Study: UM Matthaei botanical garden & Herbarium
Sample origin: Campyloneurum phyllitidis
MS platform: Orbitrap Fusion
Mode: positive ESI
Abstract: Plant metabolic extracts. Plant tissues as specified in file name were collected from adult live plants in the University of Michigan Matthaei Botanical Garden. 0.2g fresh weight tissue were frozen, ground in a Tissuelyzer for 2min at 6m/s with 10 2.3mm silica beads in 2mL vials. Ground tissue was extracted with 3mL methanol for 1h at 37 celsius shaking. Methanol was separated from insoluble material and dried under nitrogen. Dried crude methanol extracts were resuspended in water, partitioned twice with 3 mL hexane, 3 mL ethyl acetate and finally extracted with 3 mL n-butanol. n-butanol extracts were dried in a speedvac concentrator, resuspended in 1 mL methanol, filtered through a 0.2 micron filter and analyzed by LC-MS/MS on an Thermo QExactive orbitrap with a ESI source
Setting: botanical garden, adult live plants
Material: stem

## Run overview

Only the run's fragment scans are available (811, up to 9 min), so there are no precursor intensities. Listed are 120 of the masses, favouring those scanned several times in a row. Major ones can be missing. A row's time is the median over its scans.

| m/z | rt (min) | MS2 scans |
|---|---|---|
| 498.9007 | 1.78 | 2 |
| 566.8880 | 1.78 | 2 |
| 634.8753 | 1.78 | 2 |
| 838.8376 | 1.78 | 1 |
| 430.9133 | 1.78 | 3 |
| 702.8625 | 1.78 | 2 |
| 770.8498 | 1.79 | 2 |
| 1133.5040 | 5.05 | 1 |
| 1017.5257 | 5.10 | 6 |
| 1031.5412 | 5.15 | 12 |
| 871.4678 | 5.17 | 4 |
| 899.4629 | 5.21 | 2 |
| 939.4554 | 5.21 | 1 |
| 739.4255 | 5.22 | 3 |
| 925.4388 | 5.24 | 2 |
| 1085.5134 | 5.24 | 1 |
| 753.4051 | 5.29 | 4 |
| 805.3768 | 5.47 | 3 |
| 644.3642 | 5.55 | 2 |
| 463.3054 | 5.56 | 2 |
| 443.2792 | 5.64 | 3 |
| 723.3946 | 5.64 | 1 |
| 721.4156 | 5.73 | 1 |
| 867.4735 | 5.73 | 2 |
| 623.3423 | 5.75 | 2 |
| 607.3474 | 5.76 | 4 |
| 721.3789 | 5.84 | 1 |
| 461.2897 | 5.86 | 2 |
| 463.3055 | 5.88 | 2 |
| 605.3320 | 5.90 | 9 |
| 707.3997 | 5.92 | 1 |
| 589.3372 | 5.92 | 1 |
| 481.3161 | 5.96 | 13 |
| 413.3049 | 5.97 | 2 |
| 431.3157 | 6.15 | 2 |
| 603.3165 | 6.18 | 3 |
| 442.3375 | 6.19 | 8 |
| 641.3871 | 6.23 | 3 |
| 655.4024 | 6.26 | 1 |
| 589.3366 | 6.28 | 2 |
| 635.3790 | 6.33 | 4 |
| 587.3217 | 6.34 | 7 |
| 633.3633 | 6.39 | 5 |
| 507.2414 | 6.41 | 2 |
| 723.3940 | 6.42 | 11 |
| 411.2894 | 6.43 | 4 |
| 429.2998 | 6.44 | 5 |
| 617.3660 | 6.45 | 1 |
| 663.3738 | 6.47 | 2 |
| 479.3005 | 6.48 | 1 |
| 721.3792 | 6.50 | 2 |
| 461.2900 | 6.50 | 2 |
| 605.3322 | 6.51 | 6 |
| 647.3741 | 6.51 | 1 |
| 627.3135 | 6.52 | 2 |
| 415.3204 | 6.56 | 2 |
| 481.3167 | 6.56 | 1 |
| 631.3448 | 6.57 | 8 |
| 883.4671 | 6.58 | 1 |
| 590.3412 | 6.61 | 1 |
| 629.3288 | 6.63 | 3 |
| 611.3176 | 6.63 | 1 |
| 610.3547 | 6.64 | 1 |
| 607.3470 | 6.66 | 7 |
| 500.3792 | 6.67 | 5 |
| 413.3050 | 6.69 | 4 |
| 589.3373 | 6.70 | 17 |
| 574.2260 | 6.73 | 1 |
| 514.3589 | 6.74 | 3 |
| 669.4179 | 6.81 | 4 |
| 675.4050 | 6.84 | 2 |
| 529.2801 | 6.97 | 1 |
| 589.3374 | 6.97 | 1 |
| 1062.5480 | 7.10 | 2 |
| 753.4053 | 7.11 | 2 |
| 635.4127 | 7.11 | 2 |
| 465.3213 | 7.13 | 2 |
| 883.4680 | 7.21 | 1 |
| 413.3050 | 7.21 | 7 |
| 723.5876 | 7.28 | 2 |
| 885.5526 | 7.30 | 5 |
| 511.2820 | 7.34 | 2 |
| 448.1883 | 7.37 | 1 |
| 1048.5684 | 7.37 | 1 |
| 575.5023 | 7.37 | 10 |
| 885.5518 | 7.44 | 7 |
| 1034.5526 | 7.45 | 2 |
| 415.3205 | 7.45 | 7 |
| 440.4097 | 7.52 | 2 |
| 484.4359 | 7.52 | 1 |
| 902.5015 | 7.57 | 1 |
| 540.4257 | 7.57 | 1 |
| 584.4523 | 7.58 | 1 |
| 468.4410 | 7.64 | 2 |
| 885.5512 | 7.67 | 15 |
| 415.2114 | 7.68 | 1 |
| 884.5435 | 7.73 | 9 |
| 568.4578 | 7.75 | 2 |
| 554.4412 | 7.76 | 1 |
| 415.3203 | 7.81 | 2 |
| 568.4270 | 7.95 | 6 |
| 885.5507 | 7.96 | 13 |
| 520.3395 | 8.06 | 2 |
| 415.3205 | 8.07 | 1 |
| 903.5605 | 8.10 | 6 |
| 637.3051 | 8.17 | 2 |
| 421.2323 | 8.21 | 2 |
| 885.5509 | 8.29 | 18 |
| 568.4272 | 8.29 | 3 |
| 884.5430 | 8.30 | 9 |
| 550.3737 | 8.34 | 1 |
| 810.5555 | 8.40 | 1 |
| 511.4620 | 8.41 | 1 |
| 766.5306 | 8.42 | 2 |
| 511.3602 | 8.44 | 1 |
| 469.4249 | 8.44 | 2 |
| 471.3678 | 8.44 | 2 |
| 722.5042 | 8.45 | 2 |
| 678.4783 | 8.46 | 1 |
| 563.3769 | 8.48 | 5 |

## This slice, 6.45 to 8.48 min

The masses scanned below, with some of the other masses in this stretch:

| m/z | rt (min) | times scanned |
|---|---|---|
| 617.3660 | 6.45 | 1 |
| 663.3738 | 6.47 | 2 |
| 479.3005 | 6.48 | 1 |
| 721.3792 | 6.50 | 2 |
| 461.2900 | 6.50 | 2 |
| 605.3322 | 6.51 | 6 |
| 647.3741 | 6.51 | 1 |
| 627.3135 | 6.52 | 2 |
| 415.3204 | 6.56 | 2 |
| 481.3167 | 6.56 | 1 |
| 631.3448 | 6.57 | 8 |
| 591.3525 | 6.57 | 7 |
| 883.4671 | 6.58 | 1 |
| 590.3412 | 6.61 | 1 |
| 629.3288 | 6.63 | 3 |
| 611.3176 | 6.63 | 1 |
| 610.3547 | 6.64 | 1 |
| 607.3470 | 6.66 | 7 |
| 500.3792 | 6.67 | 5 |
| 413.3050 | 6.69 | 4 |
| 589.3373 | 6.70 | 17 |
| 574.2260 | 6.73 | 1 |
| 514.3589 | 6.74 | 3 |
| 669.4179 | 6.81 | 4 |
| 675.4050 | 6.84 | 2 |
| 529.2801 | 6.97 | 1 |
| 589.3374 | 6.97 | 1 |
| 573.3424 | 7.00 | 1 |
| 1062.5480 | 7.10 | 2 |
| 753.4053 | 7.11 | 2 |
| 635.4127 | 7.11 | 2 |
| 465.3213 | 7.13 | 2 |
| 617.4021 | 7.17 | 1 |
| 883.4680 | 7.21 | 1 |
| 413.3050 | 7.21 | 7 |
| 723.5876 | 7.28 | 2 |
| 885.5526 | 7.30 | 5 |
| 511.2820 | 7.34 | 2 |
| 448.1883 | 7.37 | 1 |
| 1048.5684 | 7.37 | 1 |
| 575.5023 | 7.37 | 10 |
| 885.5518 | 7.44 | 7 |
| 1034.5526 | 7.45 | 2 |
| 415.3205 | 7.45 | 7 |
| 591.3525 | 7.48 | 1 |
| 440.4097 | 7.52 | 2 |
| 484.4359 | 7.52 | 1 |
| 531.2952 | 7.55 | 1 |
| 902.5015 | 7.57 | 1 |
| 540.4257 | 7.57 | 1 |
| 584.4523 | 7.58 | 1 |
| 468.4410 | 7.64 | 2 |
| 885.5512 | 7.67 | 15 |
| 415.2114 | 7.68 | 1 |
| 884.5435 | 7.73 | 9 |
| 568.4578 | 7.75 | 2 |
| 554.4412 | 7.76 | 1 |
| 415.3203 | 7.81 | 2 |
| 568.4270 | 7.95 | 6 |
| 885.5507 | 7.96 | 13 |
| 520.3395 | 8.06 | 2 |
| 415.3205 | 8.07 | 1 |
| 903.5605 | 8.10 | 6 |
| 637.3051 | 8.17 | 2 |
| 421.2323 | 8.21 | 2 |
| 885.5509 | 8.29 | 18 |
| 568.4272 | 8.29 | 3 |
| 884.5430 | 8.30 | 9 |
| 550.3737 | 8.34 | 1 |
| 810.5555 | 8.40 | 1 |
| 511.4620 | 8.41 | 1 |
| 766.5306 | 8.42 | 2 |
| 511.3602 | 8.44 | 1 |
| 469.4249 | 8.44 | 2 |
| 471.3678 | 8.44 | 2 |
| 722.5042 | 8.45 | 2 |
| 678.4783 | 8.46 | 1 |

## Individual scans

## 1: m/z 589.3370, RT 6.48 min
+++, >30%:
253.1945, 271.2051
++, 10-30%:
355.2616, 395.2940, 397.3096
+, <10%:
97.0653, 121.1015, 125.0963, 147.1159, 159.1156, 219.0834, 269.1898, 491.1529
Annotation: Tentative composition C33H49O9+.
Annotated peaks: 397.3096 C27H41O2+ (loss of C6H8O7); 395.2940 C27H39O2+ (loss of C6H10O7); 271.2051 C19H27O+; 269.1898 C19H25O+; 253.1945 C19H25+; 125.0963 C8H13O+; 121.1015 C9H13+; 97.0653 C6H9O+

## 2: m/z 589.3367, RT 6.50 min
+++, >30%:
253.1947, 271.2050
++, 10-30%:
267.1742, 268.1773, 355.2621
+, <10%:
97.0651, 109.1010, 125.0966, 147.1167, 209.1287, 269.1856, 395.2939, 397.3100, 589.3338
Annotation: Tentative composition C33H49O9+.
Annotated peaks: 589.3338 precursor; 397.3100 C27H41O2+ (loss of C6H8O7); 395.2939 C27H39O2+ (loss of C6H10O7); 355.2621 C24H35O2+; 271.2050 C19H27O+; 267.1742 C19H23O+; 253.1947 C19H25+; 147.1167 C11H15+; 125.0966 C8H13O+; 109.1010 C8H13+; 97.0651 C6H9O+

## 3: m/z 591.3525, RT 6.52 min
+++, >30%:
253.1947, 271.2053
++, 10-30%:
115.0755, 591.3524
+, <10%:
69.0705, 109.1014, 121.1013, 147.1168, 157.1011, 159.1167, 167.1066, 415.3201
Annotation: C33H51O9+; most likely C33H50O9 as [M+H]+. No structure assigned.
Annotated peaks: 591.3524 precursor; 415.3201 C27H43O3+ (loss of C6H8O6); 271.2053 C19H27O+; 253.1947 C19H25+; 167.1066 C10H15O2+; 159.1167 C12H15+; 157.1011 C12H13+; 147.1168 C11H15+; 121.1013 C9H13+; 115.0755 C6H11O2+; 109.1014 C8H13+; 69.0705 C5H9+
Ranked candidates for C33H50O9 [M+H]+: 0.20 CC1CCC2(OC1)OC1CC3C4CC=C5CC(OC(=O)C(O)C(O)C(O)C(O)C=O)CCC5(C)C4CCC3(C)C1C2C; 0.14 CC1CCC2(OC1)OC1CC3C4CC=C5CC(OC6OC(C(=O)O)C(O)C(O)C6O)CCC5(C)C4CCC3(C)C1C2C (in silico); 0.66 none of these

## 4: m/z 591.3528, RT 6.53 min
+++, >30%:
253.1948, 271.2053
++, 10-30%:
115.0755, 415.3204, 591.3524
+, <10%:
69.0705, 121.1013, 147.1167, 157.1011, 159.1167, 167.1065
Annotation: C33H51O9+; most likely C33H50O9 as [M+H]+. No structure assigned.
Annotated peaks: 591.3524 precursor; 415.3204 C27H43O3+ (loss of C6H8O6); 271.2053 C19H27O+; 253.1948 C19H25+; 167.1065 C10H15O2+; 159.1167 C12H15+; 157.1011 C12H13+; 147.1167 C11H15+; 121.1013 C9H13+; 115.0755 C6H11O2+; 69.0705 C5H9+
Ranked candidates for C33H50O9 [M+H]+: 0.20 CC1CCC2(OC1)OC1CC3C4CC=C5CC(OC(=O)C(O)C(O)C(O)C(O)C=O)CCC5(C)C4CCC3(C)C1C2C; 0.14 CC1CCC2(OC1)OC1CC3C4CC=C5CC(OC6OC(C(=O)O)C(O)C(O)C6O)CCC5(C)C4CCC3(C)C1C2C (in silico); 0.66 none of these

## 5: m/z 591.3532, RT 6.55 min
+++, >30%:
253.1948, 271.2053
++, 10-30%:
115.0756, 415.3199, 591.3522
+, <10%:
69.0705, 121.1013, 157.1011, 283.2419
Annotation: C33H51O9+; most likely C33H50O9 as [M+H]+. No structure assigned.
Annotated peaks: 591.3522 precursor; 415.3199 C27H43O3+ (loss of C6H8O6); 283.2419 C21H31+; 271.2053 C19H27O+; 253.1948 C19H25+; 157.1011 C12H13+; 121.1013 C9H13+; 115.0756 C6H11O2+; 69.0705 C5H9+
Ranked candidates for C33H50O9 [M+H]+: 0.20 CC1CCC2(OC1)OC1CC3C4CC=C5CC(OC(=O)C(O)C(O)C(O)C(O)C=O)CCC5(C)C4CCC3(C)C1C2C; 0.14 CC1CCC2(OC1)OC1CC3C4CC=C5CC(OC6OC(C(=O)O)C(O)C(O)C6O)CCC5(C)C4CCC3(C)C1C2C (in silico); 0.66 none of these

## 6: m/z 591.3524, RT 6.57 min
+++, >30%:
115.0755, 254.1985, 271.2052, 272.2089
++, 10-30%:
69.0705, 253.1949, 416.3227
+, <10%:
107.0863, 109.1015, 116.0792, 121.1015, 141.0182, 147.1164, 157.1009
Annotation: Composition C33H51O9+; not identified further. This scan alone may not settle the call. Some main peaks are unassigned, so the spectrum may be mixed.

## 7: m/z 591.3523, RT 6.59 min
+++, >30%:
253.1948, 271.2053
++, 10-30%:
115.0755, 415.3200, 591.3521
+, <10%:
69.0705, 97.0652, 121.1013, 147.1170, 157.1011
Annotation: C33H51O9+; most likely C33H50O9 as [M+H]+. No structure assigned.
Annotated peaks: 591.3521 precursor; 415.3200 C27H43O3+ (loss of C6H8O6); 271.2053 C19H27O+; 253.1948 C19H25+; 157.1011 C12H13+; 147.1170 C11H15+; 121.1013 C9H13+; 115.0755 C6H11O2+; 97.0652 C6H9O+; 69.0705 C5H9+
Ranked candidates for C33H50O9 [M+H]+: 0.20 CC1CCC2(OC1)OC1CC3C4CC=C5CC(OC(=O)C(O)C(O)C(O)C(O)C=O)CCC5(C)C4CCC3(C)C1C2C; 0.14 CC1CCC2(OC1)OC1CC3C4CC=C5CC(OC6OC(C(=O)O)C(O)C(O)C6O)CCC5(C)C4CCC3(C)C1C2C (in silico); 0.66 none of these

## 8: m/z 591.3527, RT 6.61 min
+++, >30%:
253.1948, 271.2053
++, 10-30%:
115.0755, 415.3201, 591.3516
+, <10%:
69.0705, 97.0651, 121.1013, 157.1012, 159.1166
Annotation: C33H51O9+; most likely C33H50O9 as [M+H]+. No structure assigned.
Annotated peaks: 591.3516 precursor; 415.3201 C27H43O3+ (loss of C6H8O6); 271.2053 C19H27O+; 253.1948 C19H25+; 159.1166 C12H15+; 157.1012 C12H13+; 121.1013 C9H13+; 115.0755 C6H11O2+; 97.0651 C6H9O+; 69.0705 C5H9+
Ranked candidates for C33H50O9 [M+H]+: 0.20 CC1CCC2(OC1)OC1CC3C4CC=C5CC(OC(=O)C(O)C(O)C(O)C(O)C=O)CCC5(C)C4CCC3(C)C1C2C; 0.14 CC1CCC2(OC1)OC1CC3C4CC=C5CC(OC6OC(C(=O)O)C(O)C(O)C6O)CCC5(C)C4CCC3(C)C1C2C (in silico); 0.66 none of these

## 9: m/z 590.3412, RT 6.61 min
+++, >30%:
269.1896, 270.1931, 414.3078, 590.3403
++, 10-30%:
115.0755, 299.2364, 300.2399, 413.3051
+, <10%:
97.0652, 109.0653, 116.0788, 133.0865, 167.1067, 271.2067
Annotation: Composition C33H49O9+; not identified further. What was isolated is the M+1 isotope of that ion.

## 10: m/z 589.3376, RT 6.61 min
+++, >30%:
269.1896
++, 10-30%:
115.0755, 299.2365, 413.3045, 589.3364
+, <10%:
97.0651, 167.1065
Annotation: Composition C33H49O9+; not identified further. Likely class: Steroids and steroid derivatives.
Annotated peaks: 589.3364 precursor; 413.3045 C27H41O3+ (loss of C6H8O6); 299.2365 C21H31O+; 269.1896 C19H25O+; 167.1065 C10H15O2+; 115.0755 C6H11O2+; 97.0651 C6H9O+

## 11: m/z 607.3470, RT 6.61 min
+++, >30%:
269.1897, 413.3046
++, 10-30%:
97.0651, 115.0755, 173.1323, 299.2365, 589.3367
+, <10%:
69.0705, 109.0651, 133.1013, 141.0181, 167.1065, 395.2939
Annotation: Composition C33H51O10+; not identified further. Likely class: Steroids and steroid derivatives.
Annotated peaks: 589.3367 C33H49O9+ (loss of H2O); 413.3046 C27H41O3+ (loss of C6H10O7); 395.2939 C27H39O2+; 299.2365 C21H31O+; 269.1897 C19H25O+; 173.1323 C13H17+; 167.1065 C10H15O2+; 141.0181 C6H5O4+; 133.1013 C10H13+; 115.0755 C6H11O2+; 109.0651 C7H9O+; 97.0651 C6H9O+; 69.0705 C5H9+

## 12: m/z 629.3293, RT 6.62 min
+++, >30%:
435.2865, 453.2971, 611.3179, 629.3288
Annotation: C33H50NaO10+; most likely C33H50O10 as [M+Na]+. No structure assigned.
Annotated peaks: 629.3288 precursor; 611.3179 C33H48NaO9+ (loss of H2O); 453.2971 C27H42NaO4+ (loss of C6H8O6); 435.2865 C27H40NaO3+ (loss of C6H10O7)

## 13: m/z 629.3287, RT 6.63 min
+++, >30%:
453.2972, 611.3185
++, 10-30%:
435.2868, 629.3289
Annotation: C33H50NaO10+; most likely C33H50O10 as [M+Na]+. No structure assigned.
Annotated peaks: 629.3289 precursor; 611.3185 C33H48NaO9+ (loss of H2O); 453.2972 C27H42NaO4+ (loss of C6H8O6); 435.2868 C27H40NaO3+ (loss of C6H10O7)

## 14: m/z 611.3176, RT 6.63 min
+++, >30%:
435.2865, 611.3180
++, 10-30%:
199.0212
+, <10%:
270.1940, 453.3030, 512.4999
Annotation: Tentative composition C33H48NaO9+.
Annotated peaks: 611.3180 precursor; 435.2865 C27H40NaO3+ (loss of C6H8O6); 199.0212 C6H8NaO6+

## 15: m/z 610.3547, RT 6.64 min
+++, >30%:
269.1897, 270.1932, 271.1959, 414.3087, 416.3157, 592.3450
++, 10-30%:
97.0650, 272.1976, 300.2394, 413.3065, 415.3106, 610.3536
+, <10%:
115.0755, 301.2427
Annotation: Precursor loses H2O to 592.3450. Low-mass fragments fit 115.0755 C6H11O2+, 97.0650 C6H9O+. No confident formula. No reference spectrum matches.

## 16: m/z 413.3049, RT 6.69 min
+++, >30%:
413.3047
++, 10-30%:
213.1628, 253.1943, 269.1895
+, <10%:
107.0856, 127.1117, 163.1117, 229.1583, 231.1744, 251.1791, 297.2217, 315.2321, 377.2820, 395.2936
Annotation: Tentative composition C27H41O3+. May be an in-source fragment.
Annotated peaks: 413.3047 precursor; 395.2936 C27H39O2+ (loss of H2O); 315.2321 C21H31O2+ (loss of C6H10O); 297.2217 C21H29O+ (loss of C6H12O2); 269.1895 C19H25O+ (loss of C8H16O2); 253.1943 C19H25+ (loss of C8H16O3); 251.1791 C19H23+ (loss of C8H18O3); 231.1744 C16H23O+ (loss of C11H18O2); 229.1583 C16H21O+ (loss of C11H20O2); 163.1117 C11H15O+; 127.1117 C8H15O+; 107.0856 C8H11+

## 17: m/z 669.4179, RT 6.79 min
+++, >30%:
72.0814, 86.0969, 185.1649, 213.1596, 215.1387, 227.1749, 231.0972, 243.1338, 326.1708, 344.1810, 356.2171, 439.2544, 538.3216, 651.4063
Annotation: C32H57N6O9+; most likely C32H56N6O9 as [M+H]+. No structure assigned. Likely class: Carboxylic acids and derivatives.
Annotated peaks: 651.4063 C32H55N6O8+ (loss of H2O); 538.3216 C26H44N5O7+ (loss of C6H13NO2); 439.2544 C21H35N4O6+; 344.1810 C15H26N3O6+; 326.1708 C15H24N3O5+; 243.1338 C11H19N2O4+; 231.0972 C9H15N2O5+; 227.1749 C12H23N2O2+; 215.1387 C10H19N2O3+; 213.1596 C11H21N2O2+; 185.1649 C10H21N2O+; 86.0969 C5H12N+; 72.0814 C4H10N+

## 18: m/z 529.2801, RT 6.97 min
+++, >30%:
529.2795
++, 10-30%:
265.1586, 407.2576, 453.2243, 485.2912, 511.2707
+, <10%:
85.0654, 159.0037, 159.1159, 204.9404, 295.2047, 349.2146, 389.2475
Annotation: Tentative composition C30H41O8+.
Annotated peaks: 529.2795 precursor; 511.2707 C30H39O7+ (loss of H2O); 485.2912 C29H41O6+ (loss of CO2); 407.2576 C27H35O3+ (loss of C3H6O5); 389.2475 C27H33O2+ (loss of C3H8O6); 295.2047 C21H27O+; 265.1586 C19H21O+; 85.0654 C5H9O+

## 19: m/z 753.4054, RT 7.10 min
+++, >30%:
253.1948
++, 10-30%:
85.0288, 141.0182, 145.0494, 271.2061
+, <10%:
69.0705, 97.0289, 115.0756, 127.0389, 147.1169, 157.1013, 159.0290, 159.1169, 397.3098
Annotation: Composition C39H61O14+; not identified further. Likely class: Steroids and steroid derivatives.
Annotated peaks: 397.3098 C27H41O2+; 271.2061 C19H27O+; 253.1948 C19H25+; 159.1169 C12H15+; 159.0290 C6H7O5+; 157.1013 C12H13+; 147.1169 C11H15+; 145.0494 C6H9O4+; 141.0182 C6H5O4+; 127.0389 C6H7O3+; 115.0756 C6H11O2+; 97.0289 C5H5O2+; 85.0288 C4H5O2+; 69.0705 C5H9+

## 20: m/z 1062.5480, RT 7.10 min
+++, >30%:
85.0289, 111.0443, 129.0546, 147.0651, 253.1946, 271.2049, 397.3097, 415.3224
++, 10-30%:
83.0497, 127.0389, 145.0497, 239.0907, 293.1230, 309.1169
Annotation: C51H84NO22+; most likely C51H80O22 as [M+NH4]+. No structure assigned.
Annotated peaks: 415.3224 C27H43O3+; 397.3097 C27H41O2+; 309.1169 C12H21O9+; 293.1230 C12H21O8+; 271.2049 C19H27O+; 253.1946 C19H25+; 239.0907 C12H15O5+; 147.0651 C6H11O4+; 145.0497 C6H9O4+; 129.0546 C6H9O3+; 127.0389 C6H7O3+; 111.0443 C6H7O2+; 85.0289 C4H5O2+; 83.0497 C5H7O+

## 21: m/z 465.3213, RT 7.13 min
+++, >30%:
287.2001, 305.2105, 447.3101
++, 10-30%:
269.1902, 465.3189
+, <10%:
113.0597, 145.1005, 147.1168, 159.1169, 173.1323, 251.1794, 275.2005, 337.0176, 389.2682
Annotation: Composition C27H45O6+; not identified further. Likely class: Steroids and steroid derivatives.
Annotated peaks: 465.3189 precursor; 447.3101 C27H43O5+ (loss of H2O); 389.2682 C24H37O4+ (loss of C3H8O2); 305.2105 C19H29O3+ (loss of C8H16O3); 287.2001 C19H27O2+ (loss of C8H18O4); 275.2005 C18H27O2+ (loss of C9H18O4); 251.1794 C19H23+; 173.1323 C13H17+; 159.1169 C12H15+; 147.1168 C11H15+; 145.1005 C11H13+; 113.0597 C6H9O2+

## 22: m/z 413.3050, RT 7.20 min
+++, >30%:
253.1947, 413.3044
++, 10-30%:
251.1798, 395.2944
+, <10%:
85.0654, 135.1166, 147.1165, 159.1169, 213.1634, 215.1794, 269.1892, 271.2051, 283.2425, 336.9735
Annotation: Composition C27H41O3+; not identified further. May be an in-source fragment.
Annotated peaks: 413.3044 precursor; 395.2944 C27H39O2+ (loss of H2O); 283.2425 C21H31+ (loss of C6H10O3); 271.2051 C19H27O+ (loss of C8H14O2); 269.1892 C19H25O+ (loss of C8H16O2); 253.1947 C19H25+ (loss of C8H16O3); 251.1798 C19H23+ (loss of C8H18O3); 215.1794 C16H23+ (loss of C11H18O3); 213.1634 C16H21+; 159.1169 C12H15+; 147.1165 C11H15+; 135.1166 C10H15+; 85.0654 C5H9O+

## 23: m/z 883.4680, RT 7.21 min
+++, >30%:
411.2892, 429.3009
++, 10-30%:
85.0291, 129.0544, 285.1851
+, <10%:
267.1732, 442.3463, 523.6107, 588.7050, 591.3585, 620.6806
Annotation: C45H71O17+; most likely C45H70O17 as [M+H]+. No structure assigned. Likely class: Steroids and steroid derivatives.
Annotated peaks: 591.3585 C26H55O14+; 429.3009 C27H41O4+; 411.2892 C27H39O3+; 285.1851 C19H25O2+; 267.1732 C19H23O+; 129.0544 C6H9O3+; 85.0291 C4H5O2+
Ranked candidates for C45H70O17 [M+H]+: 0.13 CC1CCC2(OC1)OC1CC3C4C(=O)C=C5CC(OC6OC(CO)C(OC7OC(C)C(O)C(O)C7O)C(O)C6OC6OC(C)C(O)C(O)C6O)CCC5(C)C4CCC3(C)C1C2C; 0.87 none of these

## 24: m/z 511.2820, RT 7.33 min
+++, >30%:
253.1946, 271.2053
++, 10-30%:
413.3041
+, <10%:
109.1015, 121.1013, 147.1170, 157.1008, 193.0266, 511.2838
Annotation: Tentative composition C27H44O7P+.
Annotated peaks: 511.2838 precursor; 413.3041 C27H41O3+ (loss of H3PO4); 271.2053 C19H27O+; 253.1946 C19H25+; 193.0266 C6H10O5P+; 157.1008 C12H13+; 147.1170 C11H15+; 121.1013 C9H13+; 109.1015 C8H13+

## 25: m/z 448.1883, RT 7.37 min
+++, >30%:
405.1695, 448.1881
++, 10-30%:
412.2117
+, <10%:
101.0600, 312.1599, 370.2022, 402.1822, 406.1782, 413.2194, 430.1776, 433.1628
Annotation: Precursor loses H2O to 430.1776, HCl to 412.2117. Low-mass fragments fit 101.0600 C5H9O2+. Formula candidates: C24H31ClNO5+, score 0.41. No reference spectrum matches.

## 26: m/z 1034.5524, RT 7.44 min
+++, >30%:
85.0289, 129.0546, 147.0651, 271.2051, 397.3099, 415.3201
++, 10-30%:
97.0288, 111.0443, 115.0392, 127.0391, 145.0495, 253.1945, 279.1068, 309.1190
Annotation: [M+NH4]+ of C50H80O21; a weak lead is Balanitin 7, CC1CCC2(OC1)OC1CC3C4CC=C5CC(OC6OC(CO)C(OC7OC(CO)C(O)C(OC8OCC(O)C(O)C8O)C7O)C(O)C6OC6OC(C)C(O)C(O)C6O)CCC5(C)C4CCC3(C)C1C2C or something close to it.
Annotated peaks: 415.3201 C27H43O3+; 397.3099 C27H41O2+; 309.1190 C12H21O9+; 279.1068 C11H19O8+; 271.2051 C19H27O+; 253.1945 C19H25+; 147.0651 C6H11O4+; 145.0495 C6H9O4+; 129.0546 C6H9O3+; 127.0391 C6H7O3+; 115.0392 C5H7O3+; 111.0443 C6H7O2+; 97.0288 C5H5O2+; 85.0289 C4H5O2+

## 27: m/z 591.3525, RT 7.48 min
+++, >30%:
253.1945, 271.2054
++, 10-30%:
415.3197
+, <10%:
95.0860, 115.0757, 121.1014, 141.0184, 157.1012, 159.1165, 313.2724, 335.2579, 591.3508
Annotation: C33H51O9+; most likely C33H50O9 as [M+H]+. No structure assigned.
Annotated peaks: 591.3508 precursor; 415.3197 C27H43O3+ (loss of C6H8O6); 335.2579 C21H35O3+; 313.2724 C19H37O3+; 271.2054 C19H27O+; 253.1945 C19H25+; 159.1165 C12H15+; 157.1012 C12H13+; 141.0184 C6H5O4+; 121.1014 C9H13+; 115.0757 C6H11O2+; 95.0860 C7H11+
Ranked candidates for C33H50O9 [M+H]+: 0.20 CC1CCC2(OC1)OC1CC3C4CC=C5CC(OC(=O)C(O)C(O)C(O)C(O)C=O)CCC5(C)C4CCC3(C)C1C2C; 0.14 CC1CCC2(OC1)OC1CC3C4CC=C5CC(OC6OC(C(=O)O)C(O)C(O)C6O)CCC5(C)C4CCC3(C)C1C2C (in silico); 0.66 none of these

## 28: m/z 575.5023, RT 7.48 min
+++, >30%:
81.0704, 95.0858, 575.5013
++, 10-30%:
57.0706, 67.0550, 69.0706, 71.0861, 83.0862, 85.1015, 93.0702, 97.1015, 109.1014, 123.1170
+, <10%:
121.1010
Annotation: C37H67O4+; most likely C37H68O5 as [M+H-H2O]+. No structure assigned. Likely class: Glycerolipids.
Annotated peaks: 575.5013 precursor; 123.1170 C9H15+; 121.1010 C9H13+; 109.1014 C8H13+; 97.1015 C7H13+; 95.0858 C7H11+; 93.0702 C7H9+; 85.1015 C6H13+; 83.0862 C6H11+; 81.0704 C6H9+; 71.0861 C5H11+; 69.0706 C5H9+; 67.0550 C5H7+; 57.0706 C4H9+

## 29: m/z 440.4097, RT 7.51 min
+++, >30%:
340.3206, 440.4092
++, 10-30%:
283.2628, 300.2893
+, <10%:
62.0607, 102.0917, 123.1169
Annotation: C27H54NO3+; most likely C27H53NO3 as [M+H]+. No structure assigned. Likely class: Fatty Acyls.
Annotated peaks: 440.4092 precursor; 340.3206 C21H42NO2+ (loss of C6H12O); 300.2893 C18H38NO2+ (loss of C9H16O); 283.2628 C18H35O2+ (loss of C9H19NO); 123.1169 C9H15+; 102.0917 C5H12NO+; 62.0607 C2H8NO+
Ranked candidates for C27H53NO3 [M+H]+: 0.20 CCCCCCCCCCCCCCCC(=O)OCCN1C(C)(C)CC(O)CC1(C)C (in silico); 0.80 none of these

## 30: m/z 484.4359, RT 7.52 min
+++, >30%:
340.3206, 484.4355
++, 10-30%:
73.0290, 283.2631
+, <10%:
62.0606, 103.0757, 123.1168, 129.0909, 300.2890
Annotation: Composition C29H58NO4+; not identified further. Likely class: Fatty Acyls.
Annotated peaks: 484.4355 precursor; 340.3206 C21H42NO2+ (loss of C8H16O2); 300.2890 C18H38NO2+ (loss of C11H20O2); 283.2631 C18H35O2+; 129.0909 C7H13O2+; 123.1168 C9H15+; 103.0757 C5H11O2+; 73.0290 C3H5O2+; 62.0606 C2H8NO+

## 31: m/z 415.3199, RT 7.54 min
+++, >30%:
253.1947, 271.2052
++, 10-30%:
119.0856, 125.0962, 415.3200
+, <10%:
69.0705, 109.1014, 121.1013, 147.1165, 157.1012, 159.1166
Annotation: diosgenin, C27H42O3, [M+H]+, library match (level 2). SMILES CC1C2C(CC3C4CC=C5CC(O)CCC5(C)C4CCC32C)OC12CCC(C)CO2. Belongs to Prenol lipids.
Annotated peaks: 415.3200 precursor; 271.2052 C19H27O+ (loss of C8H16O2); 253.1947 C19H25+ (loss of C8H18O3); 159.1166 C12H15+; 157.1012 C12H13+; 147.1165 C11H15+; 125.0962 C8H13O+; 121.1013 C9H13+; 119.0856 C9H11+; 109.1014 C8H13+

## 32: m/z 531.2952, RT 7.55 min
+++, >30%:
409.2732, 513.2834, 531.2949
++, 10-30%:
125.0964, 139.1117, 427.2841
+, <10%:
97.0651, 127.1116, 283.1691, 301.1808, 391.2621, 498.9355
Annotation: Tentative composition C30H43O8+.
Annotated peaks: 531.2949 precursor; 513.2834 C30H41O7+ (loss of H2O); 427.2841 C27H39O4+ (loss of C3H4O4); 409.2732 C27H37O3+ (loss of C3H6O5); 391.2621 C27H35O2+ (loss of C3H8O6); 301.1808 C19H25O3+; 283.1691 C19H23O2+; 139.1117 C9H15O+; 127.1116 C8H15O+; 125.0964 C8H13O+; 97.0651 C6H9O+

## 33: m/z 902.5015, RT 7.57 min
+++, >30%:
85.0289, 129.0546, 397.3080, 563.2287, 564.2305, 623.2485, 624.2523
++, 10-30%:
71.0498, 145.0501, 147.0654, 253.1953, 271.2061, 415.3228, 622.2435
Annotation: Low-mass fragments fit 85.0289 C4H5O2+, 71.0498 C4H7O+. No confident formula. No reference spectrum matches.

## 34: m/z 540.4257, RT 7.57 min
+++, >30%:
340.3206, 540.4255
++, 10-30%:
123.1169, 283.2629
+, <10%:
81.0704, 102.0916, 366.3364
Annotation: Composition C31H58NO6+; not identified further. Likely class: Fatty Acyls.
Annotated peaks: 540.4255 precursor; 366.3364 C23H44NO2+ (loss of C8H14O4); 340.3206 C21H42NO2+; 283.2629 C18H35O2+; 123.1169 C9H15+; 102.0916 C5H12NO+; 81.0704 C6H9+

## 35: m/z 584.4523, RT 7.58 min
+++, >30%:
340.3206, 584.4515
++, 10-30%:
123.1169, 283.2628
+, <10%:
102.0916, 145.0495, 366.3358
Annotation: C33H62NO7+; most likely C33H61NO7 as [M+H]+. No structure assigned. Likely class: Fatty Acyls.
Annotated peaks: 584.4515 precursor; 366.3358 C23H44NO2+; 340.3206 C21H42NO2+; 283.2628 C18H35O2+; 145.0495 C6H9O4+; 123.1169 C9H15+; 102.0916 C5H12NO+
Ranked candidates for C33H61NO7 [M+H]+: 0.19 CCCCCCCCCCCCCCCC(=O)OCCN1C(C)(C)CC(OC(=O)CCC(=O)OCCO)CC1(C)C (in silico); 0.81 none of these

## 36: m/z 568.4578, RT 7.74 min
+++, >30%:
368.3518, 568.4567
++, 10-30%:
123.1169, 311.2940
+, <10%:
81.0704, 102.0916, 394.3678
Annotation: Composition C33H62NO6+; not identified further.
Annotated peaks: 568.4567 precursor; 394.3678 C25H48NO2+ (loss of C8H14O4); 368.3518 C23H46NO2+; 311.2940 C20H39O2+; 123.1169 C9H15+; 102.0916 C5H12NO+; 81.0704 C6H9+

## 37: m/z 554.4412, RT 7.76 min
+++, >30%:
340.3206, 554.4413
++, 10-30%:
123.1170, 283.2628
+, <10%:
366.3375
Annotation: Composition C32H60NO6+; not identified further. Likely class: Fatty Acyls.
Annotated peaks: 554.4413 precursor; 366.3375 C23H44NO2+ (loss of C9H16O4); 340.3206 C21H42NO2+; 283.2628 C18H35O2+; 123.1170 C9H15+

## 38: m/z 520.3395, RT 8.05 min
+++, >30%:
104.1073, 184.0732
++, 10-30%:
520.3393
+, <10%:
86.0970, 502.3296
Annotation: LPC 18:2, C26H50NO7P, [M+H]+; lysophosphatidylcholine by its class-specific fragments.
Annotated peaks: 520.3393 precursor; 502.3296 C26H49NO6P+ (loss of H2O); 184.0732 C5H15NO4P+; 104.1073 C5H14NO+; 86.0970 C5H12N+

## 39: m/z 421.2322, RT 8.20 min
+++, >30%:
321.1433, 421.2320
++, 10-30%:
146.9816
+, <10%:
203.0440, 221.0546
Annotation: C18H39NaO7P+; most likely C18H39O7P as [M+Na]+. No structure assigned. Likely class: Organic phosphoric acids and derivatives.
Annotated peaks: 421.2320 precursor; 321.1433 C12H27NaO6P+ (loss of C6H12O); 221.0546 C6H15NaO5P+; 203.0440 C6H13NaO4P+; 146.9816 C2H5NaO4P+
Ranked candidates for C18H39O7P [M+Na]+: 0.17 Tri(butoxyethyl)phosphate, CCCCOCCOP(=O)(OCCOCCCC)OCCOCCCC; 0.83 none of these

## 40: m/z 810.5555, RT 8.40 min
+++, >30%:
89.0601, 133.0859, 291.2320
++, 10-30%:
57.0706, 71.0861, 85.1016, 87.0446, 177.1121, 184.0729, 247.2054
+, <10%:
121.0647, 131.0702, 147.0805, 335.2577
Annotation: C41H80NO14+; most likely C41H76O14 as [M+NH4]+. No structure assigned. Likely class: Phenol ethers.
Annotated peaks: 335.2577 C21H35O3+; 291.2320 C19H31O2+; 247.2054 C17H27O+; 177.1121 C8H17O4+; 147.0805 C10H11O+; 133.0859 C6H13O3+; 131.0702 C6H11O3+; 121.0647 C8H9O+; 89.0601 C4H9O2+; 87.0446 C4H7O2+; 85.1016 C6H13+; 71.0861 C5H11+; 57.0706 C4H9+
Ranked candidates for C41H76O14 [M+NH4]+: 0.46 CCCCCCCCCc1ccc(OCCOCCOCCOCCOCCOCCOCCOCCOCCOCCOCCOCCOCCO)cc1; 0.07 CCCCCCC(C)(C)c1ccc(OCCOCCOCCOCCOCCOCCOCCOCCOCCOCCOCCOCCOCCO)cc1; 0.05 CCC(C)CCC(CC)c1ccc(OCCOCCOCCOCCOCCOCCOCCOCCOCCOCCOCCOCCOCCO)cc1; 0.04 CCCCCC(C)(CC)c1ccc(OCCOCCOCCOCCOCCOCCOCCOCCOCCOCCOCCOCCOCCO)cc1; 0.38 none of these

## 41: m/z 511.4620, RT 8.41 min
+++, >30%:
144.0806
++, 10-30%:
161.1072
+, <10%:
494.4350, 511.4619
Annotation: Likely tryptamine-C24:0, CCCCCCCCCCCCCCCCCCCCCCCC(=O)NCCc1c[nH]c2ccccc12 or a close isomer (C34H58N2O, [M+H]+).
Annotated peaks: 511.4619 precursor; 494.4350 C34H56NO+ (loss of NH3); 161.1072 C10H13N2+; 144.0806 C10H10N+
Ranked candidates for C34H58N2O [M+H]+: 0.37 tryptamine-C24:0, CCCCCCCCCCCCCCCCCCCCCCCC(=O)NCCc1c[nH]c2ccccc12; 0.63 none of these

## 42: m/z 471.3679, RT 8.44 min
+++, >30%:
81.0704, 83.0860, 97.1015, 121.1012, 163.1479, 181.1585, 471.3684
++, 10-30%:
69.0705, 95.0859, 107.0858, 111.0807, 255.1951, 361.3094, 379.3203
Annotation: Composition C27H51O6+; not identified further.
Annotated peaks: 471.3684 precursor; 379.3203 C24H43O3+ (loss of C3H8O3); 361.3094 C24H41O2+; 255.1951 C15H27O3+; 181.1585 C12H21O+; 163.1479 C12H19+; 121.1012 C9H13+; 111.0807 C7H11O+; 107.0858 C8H11+; 97.1015 C7H13+; 95.0859 C7H11+; 83.0860 C6H11+; 81.0704 C6H9+; 69.0705 C5H9+

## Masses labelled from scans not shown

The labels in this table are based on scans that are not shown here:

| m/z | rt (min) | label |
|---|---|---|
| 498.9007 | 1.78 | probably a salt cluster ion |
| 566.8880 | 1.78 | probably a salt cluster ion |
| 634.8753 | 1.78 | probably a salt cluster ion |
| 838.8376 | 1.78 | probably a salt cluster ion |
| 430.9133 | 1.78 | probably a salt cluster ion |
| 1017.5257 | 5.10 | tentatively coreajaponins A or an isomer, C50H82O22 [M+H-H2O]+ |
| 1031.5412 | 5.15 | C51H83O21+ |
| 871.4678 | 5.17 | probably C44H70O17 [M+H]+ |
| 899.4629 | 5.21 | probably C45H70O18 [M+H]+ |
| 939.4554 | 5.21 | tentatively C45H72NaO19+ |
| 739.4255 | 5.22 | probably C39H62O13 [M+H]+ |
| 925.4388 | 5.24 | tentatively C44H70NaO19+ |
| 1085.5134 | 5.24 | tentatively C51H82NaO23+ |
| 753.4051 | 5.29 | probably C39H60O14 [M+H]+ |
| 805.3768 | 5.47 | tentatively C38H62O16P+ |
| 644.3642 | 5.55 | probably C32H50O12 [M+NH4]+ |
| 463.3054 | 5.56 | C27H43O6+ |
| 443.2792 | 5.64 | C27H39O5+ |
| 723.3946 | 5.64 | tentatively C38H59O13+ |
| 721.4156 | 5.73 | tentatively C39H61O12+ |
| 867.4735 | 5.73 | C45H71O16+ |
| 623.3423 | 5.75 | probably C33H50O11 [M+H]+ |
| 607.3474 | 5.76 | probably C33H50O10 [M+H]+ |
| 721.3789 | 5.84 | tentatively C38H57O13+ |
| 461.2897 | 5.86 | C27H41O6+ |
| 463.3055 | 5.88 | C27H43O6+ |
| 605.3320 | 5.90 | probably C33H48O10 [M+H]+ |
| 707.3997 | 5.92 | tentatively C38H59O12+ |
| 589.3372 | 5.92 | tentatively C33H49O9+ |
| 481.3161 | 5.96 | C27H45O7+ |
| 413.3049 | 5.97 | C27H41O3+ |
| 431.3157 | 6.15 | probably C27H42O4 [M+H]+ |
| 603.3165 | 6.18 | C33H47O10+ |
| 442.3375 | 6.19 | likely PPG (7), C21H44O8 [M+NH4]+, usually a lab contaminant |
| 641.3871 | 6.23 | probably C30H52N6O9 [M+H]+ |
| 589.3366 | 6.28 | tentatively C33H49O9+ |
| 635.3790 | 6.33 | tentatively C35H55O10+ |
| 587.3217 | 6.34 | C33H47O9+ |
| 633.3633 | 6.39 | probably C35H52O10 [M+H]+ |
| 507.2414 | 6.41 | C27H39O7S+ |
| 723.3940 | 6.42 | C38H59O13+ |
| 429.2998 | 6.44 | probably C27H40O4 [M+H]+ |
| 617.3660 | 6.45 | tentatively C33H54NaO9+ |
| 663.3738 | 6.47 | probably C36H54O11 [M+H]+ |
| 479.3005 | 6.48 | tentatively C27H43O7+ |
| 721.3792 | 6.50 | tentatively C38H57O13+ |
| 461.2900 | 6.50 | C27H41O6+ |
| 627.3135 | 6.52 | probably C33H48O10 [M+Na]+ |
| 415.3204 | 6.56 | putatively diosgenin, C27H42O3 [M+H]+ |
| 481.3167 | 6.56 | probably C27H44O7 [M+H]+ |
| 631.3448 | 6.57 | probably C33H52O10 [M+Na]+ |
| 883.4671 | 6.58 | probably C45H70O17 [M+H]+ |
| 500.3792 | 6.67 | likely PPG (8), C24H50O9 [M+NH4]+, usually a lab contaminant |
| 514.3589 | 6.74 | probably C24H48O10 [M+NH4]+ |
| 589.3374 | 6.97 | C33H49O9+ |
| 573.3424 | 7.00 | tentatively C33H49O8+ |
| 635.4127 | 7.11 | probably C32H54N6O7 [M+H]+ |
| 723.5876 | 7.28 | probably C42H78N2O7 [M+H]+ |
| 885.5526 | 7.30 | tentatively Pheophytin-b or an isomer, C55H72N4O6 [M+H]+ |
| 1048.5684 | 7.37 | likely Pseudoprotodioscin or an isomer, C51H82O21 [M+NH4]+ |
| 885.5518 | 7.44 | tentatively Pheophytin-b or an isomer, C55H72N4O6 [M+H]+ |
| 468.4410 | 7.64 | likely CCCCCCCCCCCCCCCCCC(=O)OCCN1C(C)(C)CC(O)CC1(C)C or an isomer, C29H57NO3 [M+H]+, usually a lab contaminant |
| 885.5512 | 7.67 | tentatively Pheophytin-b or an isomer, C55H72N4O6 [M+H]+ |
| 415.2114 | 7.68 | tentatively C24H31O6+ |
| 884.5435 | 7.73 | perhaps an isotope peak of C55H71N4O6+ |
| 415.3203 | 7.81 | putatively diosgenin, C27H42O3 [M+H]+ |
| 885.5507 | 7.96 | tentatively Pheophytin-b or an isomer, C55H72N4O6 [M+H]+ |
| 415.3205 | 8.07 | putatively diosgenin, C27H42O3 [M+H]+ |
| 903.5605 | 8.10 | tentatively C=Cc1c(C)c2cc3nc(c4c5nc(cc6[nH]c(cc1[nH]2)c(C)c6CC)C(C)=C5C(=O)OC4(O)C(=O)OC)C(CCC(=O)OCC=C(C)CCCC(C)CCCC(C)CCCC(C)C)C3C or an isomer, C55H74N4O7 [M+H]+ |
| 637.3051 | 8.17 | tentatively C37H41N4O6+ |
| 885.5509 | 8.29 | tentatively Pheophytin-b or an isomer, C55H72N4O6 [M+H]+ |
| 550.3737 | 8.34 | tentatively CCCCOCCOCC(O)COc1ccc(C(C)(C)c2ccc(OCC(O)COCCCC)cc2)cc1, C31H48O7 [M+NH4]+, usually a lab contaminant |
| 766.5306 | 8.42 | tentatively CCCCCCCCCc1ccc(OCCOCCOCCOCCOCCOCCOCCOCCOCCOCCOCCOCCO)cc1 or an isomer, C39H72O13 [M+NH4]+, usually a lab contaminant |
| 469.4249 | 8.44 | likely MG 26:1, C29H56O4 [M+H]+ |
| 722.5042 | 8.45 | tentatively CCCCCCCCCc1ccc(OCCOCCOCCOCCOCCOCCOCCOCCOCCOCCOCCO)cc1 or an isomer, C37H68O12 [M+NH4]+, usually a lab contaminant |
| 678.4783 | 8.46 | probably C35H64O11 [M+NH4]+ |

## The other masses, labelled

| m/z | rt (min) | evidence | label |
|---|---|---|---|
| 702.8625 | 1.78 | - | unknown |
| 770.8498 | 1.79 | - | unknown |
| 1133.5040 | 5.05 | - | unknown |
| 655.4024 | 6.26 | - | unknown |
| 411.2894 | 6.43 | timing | probably [M+H-H2O]+ of the molecule that gives 429.2998 (C27H40O4) |
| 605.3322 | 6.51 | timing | probably [M+H]+ of the molecule that gives 627.3135 (C33H48O10) |
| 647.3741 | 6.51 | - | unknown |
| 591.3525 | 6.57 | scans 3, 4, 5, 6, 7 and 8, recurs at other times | probably C33H50O9 [M+H]+ (perhaps background, or a peak's tail) |
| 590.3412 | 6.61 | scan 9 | perhaps an isotope peak of C33H49O9+ |
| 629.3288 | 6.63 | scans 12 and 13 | probably C33H50O10 [M+Na]+ |
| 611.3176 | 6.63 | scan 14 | tentatively C33H48NaO9+ |
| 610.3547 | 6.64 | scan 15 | unknown |
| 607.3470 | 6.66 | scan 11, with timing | probably [M+H]+ of the molecule that gives 629.3288 (C33H50O10) |
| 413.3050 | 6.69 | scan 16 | tentatively C27H41O3+ |
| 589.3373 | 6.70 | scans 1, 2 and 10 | tentatively C33H49O9+ |
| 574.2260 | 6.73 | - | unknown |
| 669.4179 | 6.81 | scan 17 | probably C32H56N6O9 [M+H]+ |
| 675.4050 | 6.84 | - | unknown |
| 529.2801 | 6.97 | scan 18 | tentatively C30H41O8+ |
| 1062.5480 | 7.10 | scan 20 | probably C51H80O22 [M+NH4]+ |
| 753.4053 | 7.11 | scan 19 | C39H61O14+ |
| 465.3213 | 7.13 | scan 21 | C27H45O6+ |
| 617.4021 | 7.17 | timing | probably [M+H-H2O]+ of the molecule that gives 635.4127 (C32H54N6O7) |
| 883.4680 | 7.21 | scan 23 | probably C45H70O17 [M+H]+ |
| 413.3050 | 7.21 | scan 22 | C27H41O3+ |
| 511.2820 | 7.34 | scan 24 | tentatively C27H44O7P+ |
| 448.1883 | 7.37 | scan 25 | unknown |
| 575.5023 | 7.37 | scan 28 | probably C37H68O5 [M+H-H2O]+ |
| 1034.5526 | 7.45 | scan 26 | tentatively Balanitin 7 or an isomer, C50H80O21 [M+NH4]+ |
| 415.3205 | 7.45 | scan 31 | putatively diosgenin, C27H42O3 [M+H]+ |
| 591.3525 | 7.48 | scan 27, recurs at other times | probably C33H50O9 [M+H]+ (perhaps background, or a peak's tail) |
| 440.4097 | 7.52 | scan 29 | probably C27H53NO3 [M+H]+ |
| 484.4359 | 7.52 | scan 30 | C29H58NO4+ |
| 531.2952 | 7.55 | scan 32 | tentatively C30H43O8+ |
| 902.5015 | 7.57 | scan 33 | unknown |
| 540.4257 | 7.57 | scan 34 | C31H58NO6+ |
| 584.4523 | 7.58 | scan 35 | probably C33H61NO7 [M+H]+ |
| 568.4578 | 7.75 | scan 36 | C33H62NO6+ |
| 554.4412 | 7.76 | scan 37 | C32H60NO6+ |
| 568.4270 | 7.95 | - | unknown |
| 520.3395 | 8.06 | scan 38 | LPC 18:2, C26H50NO7P [M+H]+ |
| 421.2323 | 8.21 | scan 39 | probably C18H39O7P [M+Na]+ |
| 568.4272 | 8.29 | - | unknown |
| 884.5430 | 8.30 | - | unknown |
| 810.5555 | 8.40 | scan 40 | probably C41H76O14 [M+NH4]+ |
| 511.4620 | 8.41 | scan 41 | likely tryptamine-C24:0 or an isomer, C34H58N2O [M+H]+ |
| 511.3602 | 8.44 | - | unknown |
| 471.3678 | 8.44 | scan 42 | C27H51O6+ |
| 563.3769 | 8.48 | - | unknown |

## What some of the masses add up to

- At 6.44 min, 2 masses probably come from one molecule, C27H40O4: 429.2998 [M+H]+ and 411.2894 [M+H-H2O]+.
- At 6.52 min, 2 masses probably come from one molecule, C33H48O10: 627.3135 [M+Na]+ and 605.3322 [M+H]+.
- At 6.63 min, 2 masses probably come from one molecule, C33H50O10: 629.3288 [M+Na]+ and 607.3470 [M+H]+.
- At 7.11 min, 2 masses probably come from one molecule, C32H54N6O7: 635.4127 [M+H]+ and 617.4021 [M+H-H2O]+.